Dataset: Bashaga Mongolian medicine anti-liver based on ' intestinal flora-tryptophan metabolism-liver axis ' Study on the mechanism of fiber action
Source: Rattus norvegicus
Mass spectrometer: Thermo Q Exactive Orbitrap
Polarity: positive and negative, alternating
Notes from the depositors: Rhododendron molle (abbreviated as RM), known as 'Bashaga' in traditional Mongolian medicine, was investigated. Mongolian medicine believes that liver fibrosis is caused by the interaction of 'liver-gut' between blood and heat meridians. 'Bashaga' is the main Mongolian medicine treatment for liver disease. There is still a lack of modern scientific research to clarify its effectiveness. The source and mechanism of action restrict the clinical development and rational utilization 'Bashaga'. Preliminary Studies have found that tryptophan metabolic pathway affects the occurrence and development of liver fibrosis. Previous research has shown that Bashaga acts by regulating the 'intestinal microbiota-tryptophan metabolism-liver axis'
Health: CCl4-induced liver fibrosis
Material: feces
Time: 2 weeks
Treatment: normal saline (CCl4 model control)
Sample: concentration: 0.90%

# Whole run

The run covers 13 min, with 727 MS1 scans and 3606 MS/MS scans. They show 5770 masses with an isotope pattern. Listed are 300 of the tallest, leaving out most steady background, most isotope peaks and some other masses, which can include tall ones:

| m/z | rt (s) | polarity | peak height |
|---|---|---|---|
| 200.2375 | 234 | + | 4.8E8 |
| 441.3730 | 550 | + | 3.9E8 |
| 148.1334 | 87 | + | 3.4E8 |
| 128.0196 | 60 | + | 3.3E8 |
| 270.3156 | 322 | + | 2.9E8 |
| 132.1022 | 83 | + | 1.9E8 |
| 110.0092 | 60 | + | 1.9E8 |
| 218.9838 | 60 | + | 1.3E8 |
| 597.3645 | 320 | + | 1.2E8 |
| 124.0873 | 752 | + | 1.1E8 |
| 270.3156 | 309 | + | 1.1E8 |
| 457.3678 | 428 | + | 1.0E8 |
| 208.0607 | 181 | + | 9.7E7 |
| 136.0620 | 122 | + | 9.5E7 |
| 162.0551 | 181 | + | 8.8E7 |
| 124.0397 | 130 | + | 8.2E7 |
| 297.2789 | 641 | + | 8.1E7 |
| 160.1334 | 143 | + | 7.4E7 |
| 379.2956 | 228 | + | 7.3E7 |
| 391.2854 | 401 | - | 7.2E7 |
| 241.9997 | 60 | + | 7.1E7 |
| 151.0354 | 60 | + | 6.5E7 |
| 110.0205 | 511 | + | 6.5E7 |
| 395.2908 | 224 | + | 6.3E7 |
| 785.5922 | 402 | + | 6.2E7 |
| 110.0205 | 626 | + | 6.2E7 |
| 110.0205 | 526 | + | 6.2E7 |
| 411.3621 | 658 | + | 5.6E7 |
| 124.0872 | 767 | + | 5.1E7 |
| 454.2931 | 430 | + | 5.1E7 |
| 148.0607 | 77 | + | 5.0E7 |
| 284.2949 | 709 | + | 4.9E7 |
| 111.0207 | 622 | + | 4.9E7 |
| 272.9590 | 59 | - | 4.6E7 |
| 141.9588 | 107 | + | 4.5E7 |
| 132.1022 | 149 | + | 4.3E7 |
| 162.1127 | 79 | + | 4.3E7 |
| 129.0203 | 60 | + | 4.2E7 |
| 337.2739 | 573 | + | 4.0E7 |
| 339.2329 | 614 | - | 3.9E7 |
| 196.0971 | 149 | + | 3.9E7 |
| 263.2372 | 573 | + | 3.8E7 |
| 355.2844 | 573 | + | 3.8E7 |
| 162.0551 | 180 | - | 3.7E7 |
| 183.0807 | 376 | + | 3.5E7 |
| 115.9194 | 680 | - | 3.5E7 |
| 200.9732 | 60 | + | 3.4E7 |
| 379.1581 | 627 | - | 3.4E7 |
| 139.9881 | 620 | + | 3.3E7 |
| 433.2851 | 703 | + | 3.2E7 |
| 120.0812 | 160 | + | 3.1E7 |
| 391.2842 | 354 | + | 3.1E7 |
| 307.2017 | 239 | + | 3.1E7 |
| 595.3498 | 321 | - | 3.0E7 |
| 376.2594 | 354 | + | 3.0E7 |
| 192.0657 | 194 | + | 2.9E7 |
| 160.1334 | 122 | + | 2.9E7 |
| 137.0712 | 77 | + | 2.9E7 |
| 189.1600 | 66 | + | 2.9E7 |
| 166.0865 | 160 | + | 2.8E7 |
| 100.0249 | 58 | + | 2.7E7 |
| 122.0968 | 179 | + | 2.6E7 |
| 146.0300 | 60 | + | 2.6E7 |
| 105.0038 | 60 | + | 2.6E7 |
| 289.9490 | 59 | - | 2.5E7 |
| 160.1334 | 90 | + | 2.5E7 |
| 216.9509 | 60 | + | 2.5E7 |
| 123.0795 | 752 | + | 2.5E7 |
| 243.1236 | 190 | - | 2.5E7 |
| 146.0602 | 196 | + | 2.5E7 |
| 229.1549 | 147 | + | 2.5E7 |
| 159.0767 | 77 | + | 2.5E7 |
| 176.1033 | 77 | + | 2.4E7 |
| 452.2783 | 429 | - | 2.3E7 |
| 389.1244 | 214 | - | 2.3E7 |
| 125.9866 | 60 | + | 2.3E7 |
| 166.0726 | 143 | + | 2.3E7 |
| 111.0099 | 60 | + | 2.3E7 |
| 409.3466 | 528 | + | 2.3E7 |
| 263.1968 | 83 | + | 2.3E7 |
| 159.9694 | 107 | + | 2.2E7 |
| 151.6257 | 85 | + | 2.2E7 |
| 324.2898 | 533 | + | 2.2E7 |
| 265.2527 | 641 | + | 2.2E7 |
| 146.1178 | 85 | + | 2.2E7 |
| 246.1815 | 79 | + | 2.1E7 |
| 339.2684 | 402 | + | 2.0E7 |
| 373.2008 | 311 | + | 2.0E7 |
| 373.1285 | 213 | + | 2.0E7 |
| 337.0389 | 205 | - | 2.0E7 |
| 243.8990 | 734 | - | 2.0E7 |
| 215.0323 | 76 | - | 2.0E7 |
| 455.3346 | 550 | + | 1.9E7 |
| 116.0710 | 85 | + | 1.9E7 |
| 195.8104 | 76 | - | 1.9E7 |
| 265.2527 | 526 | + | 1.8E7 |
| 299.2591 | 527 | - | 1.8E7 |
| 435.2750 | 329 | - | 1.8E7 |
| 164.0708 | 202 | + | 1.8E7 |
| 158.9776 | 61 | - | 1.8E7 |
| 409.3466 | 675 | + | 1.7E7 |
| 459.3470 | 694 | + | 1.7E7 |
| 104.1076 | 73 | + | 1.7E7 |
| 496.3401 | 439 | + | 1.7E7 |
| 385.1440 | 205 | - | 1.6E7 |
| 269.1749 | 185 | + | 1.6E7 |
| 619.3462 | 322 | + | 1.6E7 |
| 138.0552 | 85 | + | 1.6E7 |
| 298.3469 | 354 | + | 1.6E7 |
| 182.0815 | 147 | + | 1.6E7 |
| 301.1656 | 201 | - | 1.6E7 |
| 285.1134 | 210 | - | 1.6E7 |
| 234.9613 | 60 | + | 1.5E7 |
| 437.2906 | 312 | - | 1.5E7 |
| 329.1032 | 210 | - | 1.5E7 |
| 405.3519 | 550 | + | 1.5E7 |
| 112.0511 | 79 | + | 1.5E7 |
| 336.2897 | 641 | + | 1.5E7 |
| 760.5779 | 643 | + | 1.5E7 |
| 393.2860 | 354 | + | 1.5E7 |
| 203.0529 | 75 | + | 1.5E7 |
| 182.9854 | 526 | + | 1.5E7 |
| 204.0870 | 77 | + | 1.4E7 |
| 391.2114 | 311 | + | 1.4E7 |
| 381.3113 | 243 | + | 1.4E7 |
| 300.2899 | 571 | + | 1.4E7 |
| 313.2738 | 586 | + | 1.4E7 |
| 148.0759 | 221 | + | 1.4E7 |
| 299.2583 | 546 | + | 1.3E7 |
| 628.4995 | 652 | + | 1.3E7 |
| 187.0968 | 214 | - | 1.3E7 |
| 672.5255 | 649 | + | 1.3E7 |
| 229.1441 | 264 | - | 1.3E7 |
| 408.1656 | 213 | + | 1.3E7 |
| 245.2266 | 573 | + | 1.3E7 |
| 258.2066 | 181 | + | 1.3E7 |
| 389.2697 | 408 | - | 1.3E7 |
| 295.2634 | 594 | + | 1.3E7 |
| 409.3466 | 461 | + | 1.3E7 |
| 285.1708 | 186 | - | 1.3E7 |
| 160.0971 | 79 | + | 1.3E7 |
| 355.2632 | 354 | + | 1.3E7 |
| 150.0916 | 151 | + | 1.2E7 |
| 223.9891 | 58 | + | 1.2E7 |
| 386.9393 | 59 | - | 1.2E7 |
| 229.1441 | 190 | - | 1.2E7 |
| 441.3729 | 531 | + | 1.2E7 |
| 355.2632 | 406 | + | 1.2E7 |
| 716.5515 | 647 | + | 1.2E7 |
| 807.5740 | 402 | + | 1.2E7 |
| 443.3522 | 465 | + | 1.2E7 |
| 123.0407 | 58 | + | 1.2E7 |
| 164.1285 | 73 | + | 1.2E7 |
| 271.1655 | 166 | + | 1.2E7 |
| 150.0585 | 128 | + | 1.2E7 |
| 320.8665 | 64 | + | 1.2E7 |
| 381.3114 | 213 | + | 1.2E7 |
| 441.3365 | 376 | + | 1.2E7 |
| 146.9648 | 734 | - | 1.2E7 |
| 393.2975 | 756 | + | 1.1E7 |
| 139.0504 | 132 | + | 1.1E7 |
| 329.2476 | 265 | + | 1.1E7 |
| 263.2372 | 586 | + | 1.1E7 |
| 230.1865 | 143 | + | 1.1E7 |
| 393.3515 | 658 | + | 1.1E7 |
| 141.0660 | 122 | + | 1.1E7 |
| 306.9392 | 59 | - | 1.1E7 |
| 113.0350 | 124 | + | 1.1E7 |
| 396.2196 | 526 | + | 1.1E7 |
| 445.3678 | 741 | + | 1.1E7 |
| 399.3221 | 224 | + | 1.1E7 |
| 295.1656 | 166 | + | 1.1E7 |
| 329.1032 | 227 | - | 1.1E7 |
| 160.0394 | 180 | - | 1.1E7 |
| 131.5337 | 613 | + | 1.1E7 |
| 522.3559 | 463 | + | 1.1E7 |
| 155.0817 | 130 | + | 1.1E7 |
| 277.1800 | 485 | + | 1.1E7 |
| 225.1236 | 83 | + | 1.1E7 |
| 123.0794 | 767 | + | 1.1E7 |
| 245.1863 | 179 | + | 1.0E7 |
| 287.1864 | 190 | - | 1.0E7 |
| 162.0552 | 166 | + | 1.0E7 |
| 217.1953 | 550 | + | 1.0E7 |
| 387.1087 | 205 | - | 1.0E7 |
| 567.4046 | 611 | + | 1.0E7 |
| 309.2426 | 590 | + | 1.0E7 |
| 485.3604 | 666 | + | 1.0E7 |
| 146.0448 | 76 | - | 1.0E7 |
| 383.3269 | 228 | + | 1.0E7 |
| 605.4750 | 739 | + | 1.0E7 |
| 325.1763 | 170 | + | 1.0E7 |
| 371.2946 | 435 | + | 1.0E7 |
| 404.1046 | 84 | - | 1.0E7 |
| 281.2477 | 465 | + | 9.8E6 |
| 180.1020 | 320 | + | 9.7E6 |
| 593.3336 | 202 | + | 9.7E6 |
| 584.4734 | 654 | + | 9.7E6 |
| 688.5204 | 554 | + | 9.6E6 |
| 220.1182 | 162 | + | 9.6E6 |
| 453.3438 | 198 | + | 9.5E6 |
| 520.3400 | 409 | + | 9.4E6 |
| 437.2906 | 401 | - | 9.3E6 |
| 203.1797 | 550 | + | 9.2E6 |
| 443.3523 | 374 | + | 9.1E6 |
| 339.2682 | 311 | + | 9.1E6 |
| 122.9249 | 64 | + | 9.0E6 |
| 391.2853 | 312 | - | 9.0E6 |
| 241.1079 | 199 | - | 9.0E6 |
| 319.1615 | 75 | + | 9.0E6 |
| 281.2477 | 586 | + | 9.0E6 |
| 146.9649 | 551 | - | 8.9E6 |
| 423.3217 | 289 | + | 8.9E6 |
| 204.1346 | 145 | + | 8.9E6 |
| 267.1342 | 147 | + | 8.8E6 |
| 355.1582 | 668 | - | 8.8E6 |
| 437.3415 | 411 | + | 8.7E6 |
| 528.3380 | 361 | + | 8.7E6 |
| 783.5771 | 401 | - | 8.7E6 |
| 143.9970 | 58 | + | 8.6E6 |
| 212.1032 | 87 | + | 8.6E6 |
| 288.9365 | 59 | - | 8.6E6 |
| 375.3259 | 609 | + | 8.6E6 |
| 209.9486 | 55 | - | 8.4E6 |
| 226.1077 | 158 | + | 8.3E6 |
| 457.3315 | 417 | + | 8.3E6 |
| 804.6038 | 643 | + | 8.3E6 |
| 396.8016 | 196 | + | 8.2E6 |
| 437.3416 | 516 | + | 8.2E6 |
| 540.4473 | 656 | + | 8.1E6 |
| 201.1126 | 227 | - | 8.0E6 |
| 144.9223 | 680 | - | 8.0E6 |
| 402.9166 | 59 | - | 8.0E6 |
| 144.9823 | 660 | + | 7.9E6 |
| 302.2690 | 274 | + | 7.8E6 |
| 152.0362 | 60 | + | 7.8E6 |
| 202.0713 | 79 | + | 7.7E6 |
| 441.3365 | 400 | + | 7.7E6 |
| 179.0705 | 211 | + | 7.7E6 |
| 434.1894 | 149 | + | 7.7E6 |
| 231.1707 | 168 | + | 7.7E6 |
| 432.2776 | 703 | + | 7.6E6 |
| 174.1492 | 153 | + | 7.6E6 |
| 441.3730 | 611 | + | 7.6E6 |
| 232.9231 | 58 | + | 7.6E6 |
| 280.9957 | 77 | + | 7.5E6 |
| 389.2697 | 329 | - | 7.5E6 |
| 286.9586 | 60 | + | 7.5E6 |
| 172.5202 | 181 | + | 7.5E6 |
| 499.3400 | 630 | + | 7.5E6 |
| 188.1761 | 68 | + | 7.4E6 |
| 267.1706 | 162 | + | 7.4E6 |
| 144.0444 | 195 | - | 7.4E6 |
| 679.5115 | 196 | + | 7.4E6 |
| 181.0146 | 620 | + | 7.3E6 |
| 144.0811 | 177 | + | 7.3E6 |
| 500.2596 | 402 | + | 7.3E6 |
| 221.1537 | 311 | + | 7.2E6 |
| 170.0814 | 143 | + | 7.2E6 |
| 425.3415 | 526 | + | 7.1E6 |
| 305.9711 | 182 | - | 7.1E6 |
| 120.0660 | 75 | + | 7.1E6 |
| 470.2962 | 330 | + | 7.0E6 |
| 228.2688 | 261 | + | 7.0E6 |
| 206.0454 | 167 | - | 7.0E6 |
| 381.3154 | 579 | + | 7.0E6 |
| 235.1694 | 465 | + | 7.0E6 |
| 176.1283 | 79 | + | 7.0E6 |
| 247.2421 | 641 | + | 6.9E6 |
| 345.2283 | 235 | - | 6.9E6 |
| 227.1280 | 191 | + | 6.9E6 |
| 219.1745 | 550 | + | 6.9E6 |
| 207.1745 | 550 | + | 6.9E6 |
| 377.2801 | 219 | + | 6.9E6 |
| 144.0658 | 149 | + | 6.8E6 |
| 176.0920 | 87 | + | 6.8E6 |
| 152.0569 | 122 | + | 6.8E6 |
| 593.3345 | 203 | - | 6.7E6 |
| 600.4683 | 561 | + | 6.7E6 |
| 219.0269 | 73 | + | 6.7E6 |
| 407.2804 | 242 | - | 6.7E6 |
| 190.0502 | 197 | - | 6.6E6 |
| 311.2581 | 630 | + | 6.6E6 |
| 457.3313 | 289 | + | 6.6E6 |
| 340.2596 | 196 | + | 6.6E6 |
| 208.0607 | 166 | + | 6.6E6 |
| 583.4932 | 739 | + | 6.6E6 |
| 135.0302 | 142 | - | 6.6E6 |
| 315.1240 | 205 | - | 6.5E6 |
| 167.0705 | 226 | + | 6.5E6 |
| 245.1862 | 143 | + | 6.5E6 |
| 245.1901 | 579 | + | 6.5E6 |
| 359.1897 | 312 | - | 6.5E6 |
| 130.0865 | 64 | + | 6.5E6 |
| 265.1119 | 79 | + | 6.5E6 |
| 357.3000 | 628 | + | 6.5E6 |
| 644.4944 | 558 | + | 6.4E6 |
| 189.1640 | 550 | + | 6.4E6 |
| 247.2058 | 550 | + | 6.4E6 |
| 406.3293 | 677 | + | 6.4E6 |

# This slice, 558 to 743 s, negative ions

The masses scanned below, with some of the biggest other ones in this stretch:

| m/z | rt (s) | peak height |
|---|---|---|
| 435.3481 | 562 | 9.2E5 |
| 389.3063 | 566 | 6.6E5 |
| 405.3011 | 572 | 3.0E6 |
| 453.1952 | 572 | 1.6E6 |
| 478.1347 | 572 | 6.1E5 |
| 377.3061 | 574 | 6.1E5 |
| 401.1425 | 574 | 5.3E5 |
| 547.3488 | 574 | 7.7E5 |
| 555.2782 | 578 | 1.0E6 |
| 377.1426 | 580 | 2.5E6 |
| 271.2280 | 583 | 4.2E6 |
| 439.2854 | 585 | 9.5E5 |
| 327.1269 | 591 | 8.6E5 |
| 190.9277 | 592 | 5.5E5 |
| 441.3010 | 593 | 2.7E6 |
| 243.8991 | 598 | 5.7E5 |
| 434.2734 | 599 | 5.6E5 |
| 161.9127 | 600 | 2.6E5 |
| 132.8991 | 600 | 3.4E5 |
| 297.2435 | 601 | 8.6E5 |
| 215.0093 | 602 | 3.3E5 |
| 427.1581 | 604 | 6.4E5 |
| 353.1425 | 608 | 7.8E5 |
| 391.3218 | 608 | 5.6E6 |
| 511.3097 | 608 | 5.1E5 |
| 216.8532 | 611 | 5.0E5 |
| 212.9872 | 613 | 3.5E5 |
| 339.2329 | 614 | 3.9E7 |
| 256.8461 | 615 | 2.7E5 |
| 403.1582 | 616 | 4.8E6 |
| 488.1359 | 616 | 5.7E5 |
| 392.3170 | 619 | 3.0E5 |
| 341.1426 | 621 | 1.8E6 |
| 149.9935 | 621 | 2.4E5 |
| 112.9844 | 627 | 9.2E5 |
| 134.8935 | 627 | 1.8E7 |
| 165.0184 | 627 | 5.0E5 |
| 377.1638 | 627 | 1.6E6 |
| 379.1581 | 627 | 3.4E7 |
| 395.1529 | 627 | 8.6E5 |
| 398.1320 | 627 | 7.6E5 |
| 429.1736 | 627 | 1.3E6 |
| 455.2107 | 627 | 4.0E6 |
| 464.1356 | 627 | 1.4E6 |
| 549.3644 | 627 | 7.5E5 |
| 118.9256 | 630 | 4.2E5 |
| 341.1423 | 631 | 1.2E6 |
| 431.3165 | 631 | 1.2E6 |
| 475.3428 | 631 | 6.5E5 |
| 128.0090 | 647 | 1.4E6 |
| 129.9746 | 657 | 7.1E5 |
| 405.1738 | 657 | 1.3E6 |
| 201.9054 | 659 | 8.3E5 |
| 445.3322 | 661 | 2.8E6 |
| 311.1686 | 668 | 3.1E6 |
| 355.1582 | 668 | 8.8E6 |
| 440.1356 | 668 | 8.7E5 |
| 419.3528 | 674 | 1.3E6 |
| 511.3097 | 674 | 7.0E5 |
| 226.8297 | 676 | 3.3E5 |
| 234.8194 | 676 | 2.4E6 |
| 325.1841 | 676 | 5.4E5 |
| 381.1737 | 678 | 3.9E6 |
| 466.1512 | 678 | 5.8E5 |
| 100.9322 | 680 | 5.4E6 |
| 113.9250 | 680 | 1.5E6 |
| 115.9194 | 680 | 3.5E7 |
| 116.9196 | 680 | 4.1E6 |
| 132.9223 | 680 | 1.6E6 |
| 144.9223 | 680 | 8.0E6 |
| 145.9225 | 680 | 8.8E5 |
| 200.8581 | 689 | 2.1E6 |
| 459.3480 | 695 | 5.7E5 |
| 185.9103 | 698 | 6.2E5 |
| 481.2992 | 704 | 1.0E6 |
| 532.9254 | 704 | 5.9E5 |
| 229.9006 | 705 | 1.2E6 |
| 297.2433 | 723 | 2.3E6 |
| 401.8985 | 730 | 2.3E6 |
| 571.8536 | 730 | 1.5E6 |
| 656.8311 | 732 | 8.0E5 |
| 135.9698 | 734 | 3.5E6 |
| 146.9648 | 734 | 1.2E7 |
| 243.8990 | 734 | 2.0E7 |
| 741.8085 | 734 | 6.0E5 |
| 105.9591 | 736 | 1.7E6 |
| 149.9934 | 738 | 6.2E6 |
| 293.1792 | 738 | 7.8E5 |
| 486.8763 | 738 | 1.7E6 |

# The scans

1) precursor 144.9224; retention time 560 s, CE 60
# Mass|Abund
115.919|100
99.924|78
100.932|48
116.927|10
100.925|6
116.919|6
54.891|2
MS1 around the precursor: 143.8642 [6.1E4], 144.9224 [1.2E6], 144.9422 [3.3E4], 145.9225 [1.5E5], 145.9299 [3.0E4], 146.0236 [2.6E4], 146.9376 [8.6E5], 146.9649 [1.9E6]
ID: Likely inorganic or metal-containing ion. (p = 0.80)

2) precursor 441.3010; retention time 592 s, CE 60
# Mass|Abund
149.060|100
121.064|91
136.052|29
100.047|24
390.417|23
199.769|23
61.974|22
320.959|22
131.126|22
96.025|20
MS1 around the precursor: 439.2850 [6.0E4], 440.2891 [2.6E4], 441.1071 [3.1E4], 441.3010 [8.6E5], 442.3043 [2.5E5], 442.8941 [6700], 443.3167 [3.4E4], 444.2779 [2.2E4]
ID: Best ion formula, uncertain: C28H41O4-. A better scan would help confirm this.

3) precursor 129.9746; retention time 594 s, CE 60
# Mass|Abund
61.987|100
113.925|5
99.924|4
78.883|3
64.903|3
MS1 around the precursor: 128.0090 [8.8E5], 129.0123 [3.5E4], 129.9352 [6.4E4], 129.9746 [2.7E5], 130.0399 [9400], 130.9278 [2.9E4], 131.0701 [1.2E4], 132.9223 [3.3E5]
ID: Likely inorganic or metal-containing ion. (p = 0.80)

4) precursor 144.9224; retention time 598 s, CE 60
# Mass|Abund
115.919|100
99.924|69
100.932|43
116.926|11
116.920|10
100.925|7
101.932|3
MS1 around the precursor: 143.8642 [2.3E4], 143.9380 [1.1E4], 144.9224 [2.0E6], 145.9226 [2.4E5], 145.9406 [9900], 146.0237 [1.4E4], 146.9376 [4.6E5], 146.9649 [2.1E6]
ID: Likely inorganic or metal-containing ion. (p = 0.80)

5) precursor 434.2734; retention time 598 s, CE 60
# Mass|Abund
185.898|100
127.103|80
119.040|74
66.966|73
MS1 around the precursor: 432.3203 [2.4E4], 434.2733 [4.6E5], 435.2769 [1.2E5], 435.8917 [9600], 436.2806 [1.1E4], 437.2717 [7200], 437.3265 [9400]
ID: Best ion formula, uncertain: C25H40NO3S-. A better scan would help confirm this. Much of the strong signal is not assigned to this ion.

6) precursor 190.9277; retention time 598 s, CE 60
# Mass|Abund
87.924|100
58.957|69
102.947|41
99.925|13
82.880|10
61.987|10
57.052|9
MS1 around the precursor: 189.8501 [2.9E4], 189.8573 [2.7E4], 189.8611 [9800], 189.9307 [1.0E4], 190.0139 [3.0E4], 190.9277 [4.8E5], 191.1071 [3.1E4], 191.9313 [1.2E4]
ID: Likely inorganic or metal-containing ion. (p = 0.80)

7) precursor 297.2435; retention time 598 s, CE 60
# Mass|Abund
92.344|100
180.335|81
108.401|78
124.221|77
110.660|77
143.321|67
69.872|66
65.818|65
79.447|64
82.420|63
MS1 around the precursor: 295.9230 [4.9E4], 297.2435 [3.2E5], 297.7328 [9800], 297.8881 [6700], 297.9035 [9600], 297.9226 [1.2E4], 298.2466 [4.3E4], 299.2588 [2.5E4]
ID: Ion formula C18H33O3-; adduct and structure open. A better scan would help confirm this. Much of the strong signal is not assigned to this ion.

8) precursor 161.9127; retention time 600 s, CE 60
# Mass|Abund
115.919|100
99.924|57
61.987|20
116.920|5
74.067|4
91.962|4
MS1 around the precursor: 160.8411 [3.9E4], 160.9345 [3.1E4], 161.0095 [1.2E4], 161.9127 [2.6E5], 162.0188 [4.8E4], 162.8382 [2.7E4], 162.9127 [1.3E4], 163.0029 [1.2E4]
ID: Likely inorganic or metal-containing ion. (p = 0.80)

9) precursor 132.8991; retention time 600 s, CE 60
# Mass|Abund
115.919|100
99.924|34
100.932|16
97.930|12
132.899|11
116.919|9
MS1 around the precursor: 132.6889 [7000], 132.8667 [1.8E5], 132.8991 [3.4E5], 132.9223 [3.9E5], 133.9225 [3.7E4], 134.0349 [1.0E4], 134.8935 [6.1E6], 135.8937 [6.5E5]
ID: Likely inorganic or metal-containing ion. (p = 0.80) The spectrum may be mixed.

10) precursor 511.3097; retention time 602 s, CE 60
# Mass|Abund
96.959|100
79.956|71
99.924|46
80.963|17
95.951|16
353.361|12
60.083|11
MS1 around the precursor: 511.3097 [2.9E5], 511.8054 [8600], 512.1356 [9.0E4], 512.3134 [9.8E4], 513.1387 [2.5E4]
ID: Ion formula C28H47O6S-; adduct and structure open. Another ion of the same compound would help confirm this.

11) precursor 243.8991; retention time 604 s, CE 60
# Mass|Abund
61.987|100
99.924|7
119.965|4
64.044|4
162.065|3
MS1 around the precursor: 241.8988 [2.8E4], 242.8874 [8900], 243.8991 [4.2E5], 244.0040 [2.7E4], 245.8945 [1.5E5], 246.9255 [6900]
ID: Likely inorganic or metal-containing ion. (p = 0.65)

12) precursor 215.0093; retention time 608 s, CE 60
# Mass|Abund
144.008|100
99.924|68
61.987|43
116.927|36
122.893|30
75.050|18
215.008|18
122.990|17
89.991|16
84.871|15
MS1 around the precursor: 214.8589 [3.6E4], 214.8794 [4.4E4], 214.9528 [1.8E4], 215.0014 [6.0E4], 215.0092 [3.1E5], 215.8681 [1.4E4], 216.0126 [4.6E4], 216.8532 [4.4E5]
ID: Likely inorganic or metal-containing ion. (p = 0.80)

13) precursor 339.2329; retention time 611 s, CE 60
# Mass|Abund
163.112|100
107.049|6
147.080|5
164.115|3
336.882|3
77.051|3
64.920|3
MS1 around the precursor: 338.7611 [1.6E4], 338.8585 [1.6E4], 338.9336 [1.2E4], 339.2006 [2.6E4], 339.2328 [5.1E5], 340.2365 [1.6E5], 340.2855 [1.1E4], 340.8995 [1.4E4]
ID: [M-H]- of C23H32O2; best candidate, uncertain: 2,2`-Methylenebis(6-tert-butyl-p-cresol), Cc1cc(Cc2cc(C)cc(C(C)(C)C)c2O)c(O)c(C(C)(C)C)c1.

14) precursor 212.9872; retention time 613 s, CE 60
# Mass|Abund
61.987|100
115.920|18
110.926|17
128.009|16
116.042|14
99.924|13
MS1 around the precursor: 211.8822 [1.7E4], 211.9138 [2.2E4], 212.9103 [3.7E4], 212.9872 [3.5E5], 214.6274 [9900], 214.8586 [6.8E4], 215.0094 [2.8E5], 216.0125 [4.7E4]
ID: Likely inorganic or metal-containing ion. (p = 0.80)

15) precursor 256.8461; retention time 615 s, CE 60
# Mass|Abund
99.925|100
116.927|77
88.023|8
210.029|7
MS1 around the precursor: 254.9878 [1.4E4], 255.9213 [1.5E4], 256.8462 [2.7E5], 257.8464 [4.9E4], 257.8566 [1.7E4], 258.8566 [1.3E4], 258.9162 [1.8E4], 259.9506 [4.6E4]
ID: Likely inorganic or metal-containing ion. (p = 0.65)

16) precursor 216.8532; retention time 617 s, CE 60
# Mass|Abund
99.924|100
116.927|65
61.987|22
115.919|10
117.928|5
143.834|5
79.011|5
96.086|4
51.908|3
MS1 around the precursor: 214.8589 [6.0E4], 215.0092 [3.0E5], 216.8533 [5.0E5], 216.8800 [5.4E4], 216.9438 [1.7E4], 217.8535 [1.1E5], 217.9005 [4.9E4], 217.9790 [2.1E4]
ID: Likely inorganic or metal-containing ion. (p = 0.80)

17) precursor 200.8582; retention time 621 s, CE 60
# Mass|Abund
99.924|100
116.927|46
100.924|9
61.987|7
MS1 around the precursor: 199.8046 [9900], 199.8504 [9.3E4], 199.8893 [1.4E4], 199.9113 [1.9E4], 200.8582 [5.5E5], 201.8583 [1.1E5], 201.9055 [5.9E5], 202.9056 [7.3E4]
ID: Likely inorganic or metal-containing ion. (p = 0.80)

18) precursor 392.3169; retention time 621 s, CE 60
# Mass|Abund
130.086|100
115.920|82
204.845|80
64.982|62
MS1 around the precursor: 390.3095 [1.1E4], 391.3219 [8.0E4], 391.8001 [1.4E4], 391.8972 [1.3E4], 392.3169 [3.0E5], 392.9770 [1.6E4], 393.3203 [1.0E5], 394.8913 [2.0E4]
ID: Best ion formula, uncertain: C24H42NO3-. Much of the strong signal is not assigned to this ion.

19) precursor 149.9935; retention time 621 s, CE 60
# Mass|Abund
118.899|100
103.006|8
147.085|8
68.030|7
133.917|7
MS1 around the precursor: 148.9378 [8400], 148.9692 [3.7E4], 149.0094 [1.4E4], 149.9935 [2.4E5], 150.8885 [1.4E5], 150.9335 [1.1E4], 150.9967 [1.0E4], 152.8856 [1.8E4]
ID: Likely inorganic or metal-containing ion. (p = 0.65)

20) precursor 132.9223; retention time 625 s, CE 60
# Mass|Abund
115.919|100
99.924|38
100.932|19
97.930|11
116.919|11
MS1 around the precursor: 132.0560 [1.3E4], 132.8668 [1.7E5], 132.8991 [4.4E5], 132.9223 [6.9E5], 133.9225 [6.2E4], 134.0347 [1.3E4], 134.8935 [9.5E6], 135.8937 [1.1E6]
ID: Likely inorganic or metal-containing ion. (p = 0.80)

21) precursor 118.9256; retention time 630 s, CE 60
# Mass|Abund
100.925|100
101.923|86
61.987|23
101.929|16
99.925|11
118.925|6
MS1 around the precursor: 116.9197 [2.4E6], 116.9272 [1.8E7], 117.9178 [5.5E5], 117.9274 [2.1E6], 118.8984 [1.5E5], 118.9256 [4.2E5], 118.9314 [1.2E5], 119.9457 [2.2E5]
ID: Likely inorganic or metal-containing ion. (p = 0.80)

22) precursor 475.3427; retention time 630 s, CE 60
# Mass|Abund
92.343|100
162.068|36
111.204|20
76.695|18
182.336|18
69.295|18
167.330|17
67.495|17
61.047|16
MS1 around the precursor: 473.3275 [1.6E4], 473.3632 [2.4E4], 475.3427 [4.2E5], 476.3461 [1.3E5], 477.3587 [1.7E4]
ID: Best ion formula, uncertain: C29H47O5-. A better scan would help confirm this. Much of the strong signal is not assigned to this ion.

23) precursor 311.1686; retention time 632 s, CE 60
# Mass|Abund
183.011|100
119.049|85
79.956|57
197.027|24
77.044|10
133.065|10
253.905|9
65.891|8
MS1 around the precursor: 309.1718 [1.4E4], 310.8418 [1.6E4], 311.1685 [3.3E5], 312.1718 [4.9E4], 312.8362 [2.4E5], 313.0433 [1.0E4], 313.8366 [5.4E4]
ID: Best ion formula, uncertain: C17H27O3S-. The call may need more than this one scan.

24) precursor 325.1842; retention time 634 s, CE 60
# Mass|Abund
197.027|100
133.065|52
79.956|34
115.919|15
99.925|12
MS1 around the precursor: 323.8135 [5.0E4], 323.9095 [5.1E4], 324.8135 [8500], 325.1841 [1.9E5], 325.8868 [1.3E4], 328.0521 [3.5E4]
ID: Likely formula C18H30O3S ([M-H]-, ion C18H29O3S-).

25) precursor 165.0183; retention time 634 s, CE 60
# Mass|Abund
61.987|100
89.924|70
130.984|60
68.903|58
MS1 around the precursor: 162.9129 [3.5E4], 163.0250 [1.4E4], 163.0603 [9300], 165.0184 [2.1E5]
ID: Likely inorganic or metal-containing ion. (p = 0.65)

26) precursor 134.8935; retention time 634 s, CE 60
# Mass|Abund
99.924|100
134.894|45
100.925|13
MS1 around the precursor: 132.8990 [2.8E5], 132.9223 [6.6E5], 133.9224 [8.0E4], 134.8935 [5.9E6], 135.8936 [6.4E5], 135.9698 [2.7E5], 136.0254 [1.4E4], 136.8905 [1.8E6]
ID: Likely inorganic or metal-containing ion. A better scan would help confirm this. (p = 0.78)

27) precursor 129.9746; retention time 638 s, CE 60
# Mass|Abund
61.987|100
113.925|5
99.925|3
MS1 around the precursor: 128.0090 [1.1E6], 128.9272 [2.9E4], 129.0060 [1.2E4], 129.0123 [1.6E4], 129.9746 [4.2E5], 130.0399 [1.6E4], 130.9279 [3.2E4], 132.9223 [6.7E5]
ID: Likely inorganic or metal-containing ion. (p = 0.80)

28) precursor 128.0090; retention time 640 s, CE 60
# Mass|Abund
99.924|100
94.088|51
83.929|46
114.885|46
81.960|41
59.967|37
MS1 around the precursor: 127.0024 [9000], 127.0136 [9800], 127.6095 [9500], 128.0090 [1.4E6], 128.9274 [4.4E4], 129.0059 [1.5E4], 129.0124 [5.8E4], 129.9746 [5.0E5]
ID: Likely inorganic or metal-containing ion. (p = 0.65)

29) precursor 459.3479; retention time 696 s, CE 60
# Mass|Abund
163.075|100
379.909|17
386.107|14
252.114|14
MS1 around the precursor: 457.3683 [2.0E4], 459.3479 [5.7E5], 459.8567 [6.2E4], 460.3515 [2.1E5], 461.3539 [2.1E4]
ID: Best ion formula, uncertain: C29H47O4-.

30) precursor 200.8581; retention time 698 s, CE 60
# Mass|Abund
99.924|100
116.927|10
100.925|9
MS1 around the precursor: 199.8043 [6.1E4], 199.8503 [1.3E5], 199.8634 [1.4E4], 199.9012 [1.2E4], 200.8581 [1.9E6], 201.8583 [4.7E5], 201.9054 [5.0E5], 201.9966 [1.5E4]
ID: Likely inorganic or metal-containing ion. (p = 0.80)

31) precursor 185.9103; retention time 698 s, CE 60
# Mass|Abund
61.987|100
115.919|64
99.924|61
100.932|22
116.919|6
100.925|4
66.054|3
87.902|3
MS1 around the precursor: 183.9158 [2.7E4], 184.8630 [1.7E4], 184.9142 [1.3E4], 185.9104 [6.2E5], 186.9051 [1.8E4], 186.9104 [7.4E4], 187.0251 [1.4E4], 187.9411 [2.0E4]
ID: Likely inorganic or metal-containing ion. (p = 0.80)

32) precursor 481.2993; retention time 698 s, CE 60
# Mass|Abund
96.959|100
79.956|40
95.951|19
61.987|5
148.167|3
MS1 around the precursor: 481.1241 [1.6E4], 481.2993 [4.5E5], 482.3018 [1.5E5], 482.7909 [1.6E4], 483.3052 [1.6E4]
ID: Best ion formula, uncertain: C27H45O5S-.

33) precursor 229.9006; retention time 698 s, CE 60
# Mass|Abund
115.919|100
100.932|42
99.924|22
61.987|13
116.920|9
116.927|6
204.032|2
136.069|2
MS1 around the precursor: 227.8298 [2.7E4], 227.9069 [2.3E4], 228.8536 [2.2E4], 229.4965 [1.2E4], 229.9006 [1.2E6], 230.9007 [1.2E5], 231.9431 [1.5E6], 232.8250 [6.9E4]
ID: Likely inorganic or metal-containing ion. (p = 0.80)

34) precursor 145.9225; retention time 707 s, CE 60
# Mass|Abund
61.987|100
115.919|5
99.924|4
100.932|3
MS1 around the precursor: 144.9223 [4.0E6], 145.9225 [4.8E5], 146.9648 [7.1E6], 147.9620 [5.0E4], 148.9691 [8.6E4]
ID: Likely inorganic or metal-containing ion. (p = 0.80)

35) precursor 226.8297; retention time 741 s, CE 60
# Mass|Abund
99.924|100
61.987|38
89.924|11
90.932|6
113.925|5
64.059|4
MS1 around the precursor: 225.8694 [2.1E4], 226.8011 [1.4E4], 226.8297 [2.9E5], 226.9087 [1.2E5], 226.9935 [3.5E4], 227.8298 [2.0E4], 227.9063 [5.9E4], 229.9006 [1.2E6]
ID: Likely inorganic or metal-containing ion. (p = 0.80)

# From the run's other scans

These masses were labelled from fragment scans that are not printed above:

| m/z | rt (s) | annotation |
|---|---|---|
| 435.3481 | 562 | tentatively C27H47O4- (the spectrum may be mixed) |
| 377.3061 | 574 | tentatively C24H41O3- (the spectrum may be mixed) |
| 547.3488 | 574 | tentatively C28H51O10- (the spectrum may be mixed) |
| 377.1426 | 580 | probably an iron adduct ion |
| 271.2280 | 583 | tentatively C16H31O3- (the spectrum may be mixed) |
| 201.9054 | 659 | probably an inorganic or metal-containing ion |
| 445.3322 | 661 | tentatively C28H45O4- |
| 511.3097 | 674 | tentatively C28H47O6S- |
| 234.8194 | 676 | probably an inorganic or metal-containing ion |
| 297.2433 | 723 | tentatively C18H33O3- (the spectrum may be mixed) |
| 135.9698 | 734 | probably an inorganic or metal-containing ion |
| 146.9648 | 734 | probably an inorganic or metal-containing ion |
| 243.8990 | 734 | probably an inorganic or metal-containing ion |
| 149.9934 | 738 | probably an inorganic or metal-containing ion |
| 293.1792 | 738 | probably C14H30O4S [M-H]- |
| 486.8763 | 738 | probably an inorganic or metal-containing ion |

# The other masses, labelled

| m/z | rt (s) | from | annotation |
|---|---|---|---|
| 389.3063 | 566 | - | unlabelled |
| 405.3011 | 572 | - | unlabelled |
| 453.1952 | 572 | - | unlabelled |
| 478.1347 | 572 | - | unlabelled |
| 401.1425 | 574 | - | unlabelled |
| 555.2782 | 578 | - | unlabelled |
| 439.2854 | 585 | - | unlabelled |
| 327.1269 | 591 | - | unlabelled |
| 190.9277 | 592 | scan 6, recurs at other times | probably an inorganic or metal-containing ion (perhaps background, or a peak's tail) |
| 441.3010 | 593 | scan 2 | tentatively C28H41O4- |
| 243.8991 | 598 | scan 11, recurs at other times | probably an inorganic or metal-containing ion (perhaps background, or a peak's tail) |
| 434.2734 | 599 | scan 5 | tentatively C25H40NO3S- (the spectrum may be mixed) |
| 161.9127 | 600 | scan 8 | probably an inorganic or metal-containing ion |
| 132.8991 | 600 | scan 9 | probably an inorganic or metal-containing ion |
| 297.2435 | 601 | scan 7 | probably C18H33O3- (the spectrum may be mixed) |
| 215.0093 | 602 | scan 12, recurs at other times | probably an inorganic or metal-containing ion (perhaps background, or a peak's tail) |
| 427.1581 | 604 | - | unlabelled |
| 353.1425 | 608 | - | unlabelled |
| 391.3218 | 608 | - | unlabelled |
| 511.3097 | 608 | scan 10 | probably C28H47O6S- |
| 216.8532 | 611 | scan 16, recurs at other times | probably an inorganic or metal-containing ion (perhaps background, or a peak's tail) |
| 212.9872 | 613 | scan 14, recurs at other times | probably an inorganic or metal-containing ion (perhaps background, or a peak's tail) |
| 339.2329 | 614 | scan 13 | tentatively 2,2`-Methylenebis(6-tert-butyl-p-cresol), C23H32O2 [M-H]-, usually a lab contaminant |
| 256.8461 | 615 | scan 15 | probably an inorganic or metal-containing ion |
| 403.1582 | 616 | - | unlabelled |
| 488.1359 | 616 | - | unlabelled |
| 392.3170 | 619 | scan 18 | tentatively C24H42NO3- (the spectrum may be mixed) |
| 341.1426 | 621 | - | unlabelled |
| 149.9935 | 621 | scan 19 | probably an inorganic or metal-containing ion |
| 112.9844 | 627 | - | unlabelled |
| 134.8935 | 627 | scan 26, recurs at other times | probably an inorganic or metal-containing ion (perhaps background, or a peak's tail) |
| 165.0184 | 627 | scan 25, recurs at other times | probably an inorganic or metal-containing ion (perhaps background, or a peak's tail) |
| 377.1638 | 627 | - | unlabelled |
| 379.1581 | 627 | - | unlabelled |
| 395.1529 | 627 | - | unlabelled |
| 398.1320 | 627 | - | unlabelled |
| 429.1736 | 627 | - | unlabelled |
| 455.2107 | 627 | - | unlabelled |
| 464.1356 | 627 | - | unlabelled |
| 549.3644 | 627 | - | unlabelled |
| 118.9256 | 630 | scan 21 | probably an inorganic or metal-containing ion |
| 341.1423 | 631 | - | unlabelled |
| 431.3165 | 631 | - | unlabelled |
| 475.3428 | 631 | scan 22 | tentatively C29H47O5- (the spectrum may be mixed) |
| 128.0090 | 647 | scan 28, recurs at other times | probably an inorganic or metal-containing ion (perhaps background, or a peak's tail) |
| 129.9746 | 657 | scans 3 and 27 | probably an inorganic or metal-containing ion |
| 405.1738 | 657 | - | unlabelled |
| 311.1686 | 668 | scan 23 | tentatively C17H27O3S- |
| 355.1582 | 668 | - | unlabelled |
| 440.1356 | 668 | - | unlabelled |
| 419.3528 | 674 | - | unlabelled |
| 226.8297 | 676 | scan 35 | probably an inorganic or metal-containing ion |
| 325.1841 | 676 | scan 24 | probably C18H30O3S [M-H]- |
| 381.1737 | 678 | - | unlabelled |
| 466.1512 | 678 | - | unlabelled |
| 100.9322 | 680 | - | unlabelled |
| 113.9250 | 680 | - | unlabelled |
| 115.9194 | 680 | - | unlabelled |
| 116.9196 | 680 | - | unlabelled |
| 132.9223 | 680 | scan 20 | probably an inorganic or metal-containing ion |
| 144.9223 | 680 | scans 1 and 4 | probably an inorganic or metal-containing ion |
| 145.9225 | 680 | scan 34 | probably an inorganic or metal-containing ion |
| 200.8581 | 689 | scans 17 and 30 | probably an inorganic or metal-containing ion |
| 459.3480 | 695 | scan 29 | tentatively C29H47O4- |
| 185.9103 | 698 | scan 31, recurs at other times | probably an inorganic or metal-containing ion (perhaps background, or a peak's tail) |
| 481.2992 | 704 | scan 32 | tentatively C27H45O5S- |
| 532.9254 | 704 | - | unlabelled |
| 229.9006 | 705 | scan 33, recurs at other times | probably an inorganic or metal-containing ion (perhaps background, or a peak's tail) |
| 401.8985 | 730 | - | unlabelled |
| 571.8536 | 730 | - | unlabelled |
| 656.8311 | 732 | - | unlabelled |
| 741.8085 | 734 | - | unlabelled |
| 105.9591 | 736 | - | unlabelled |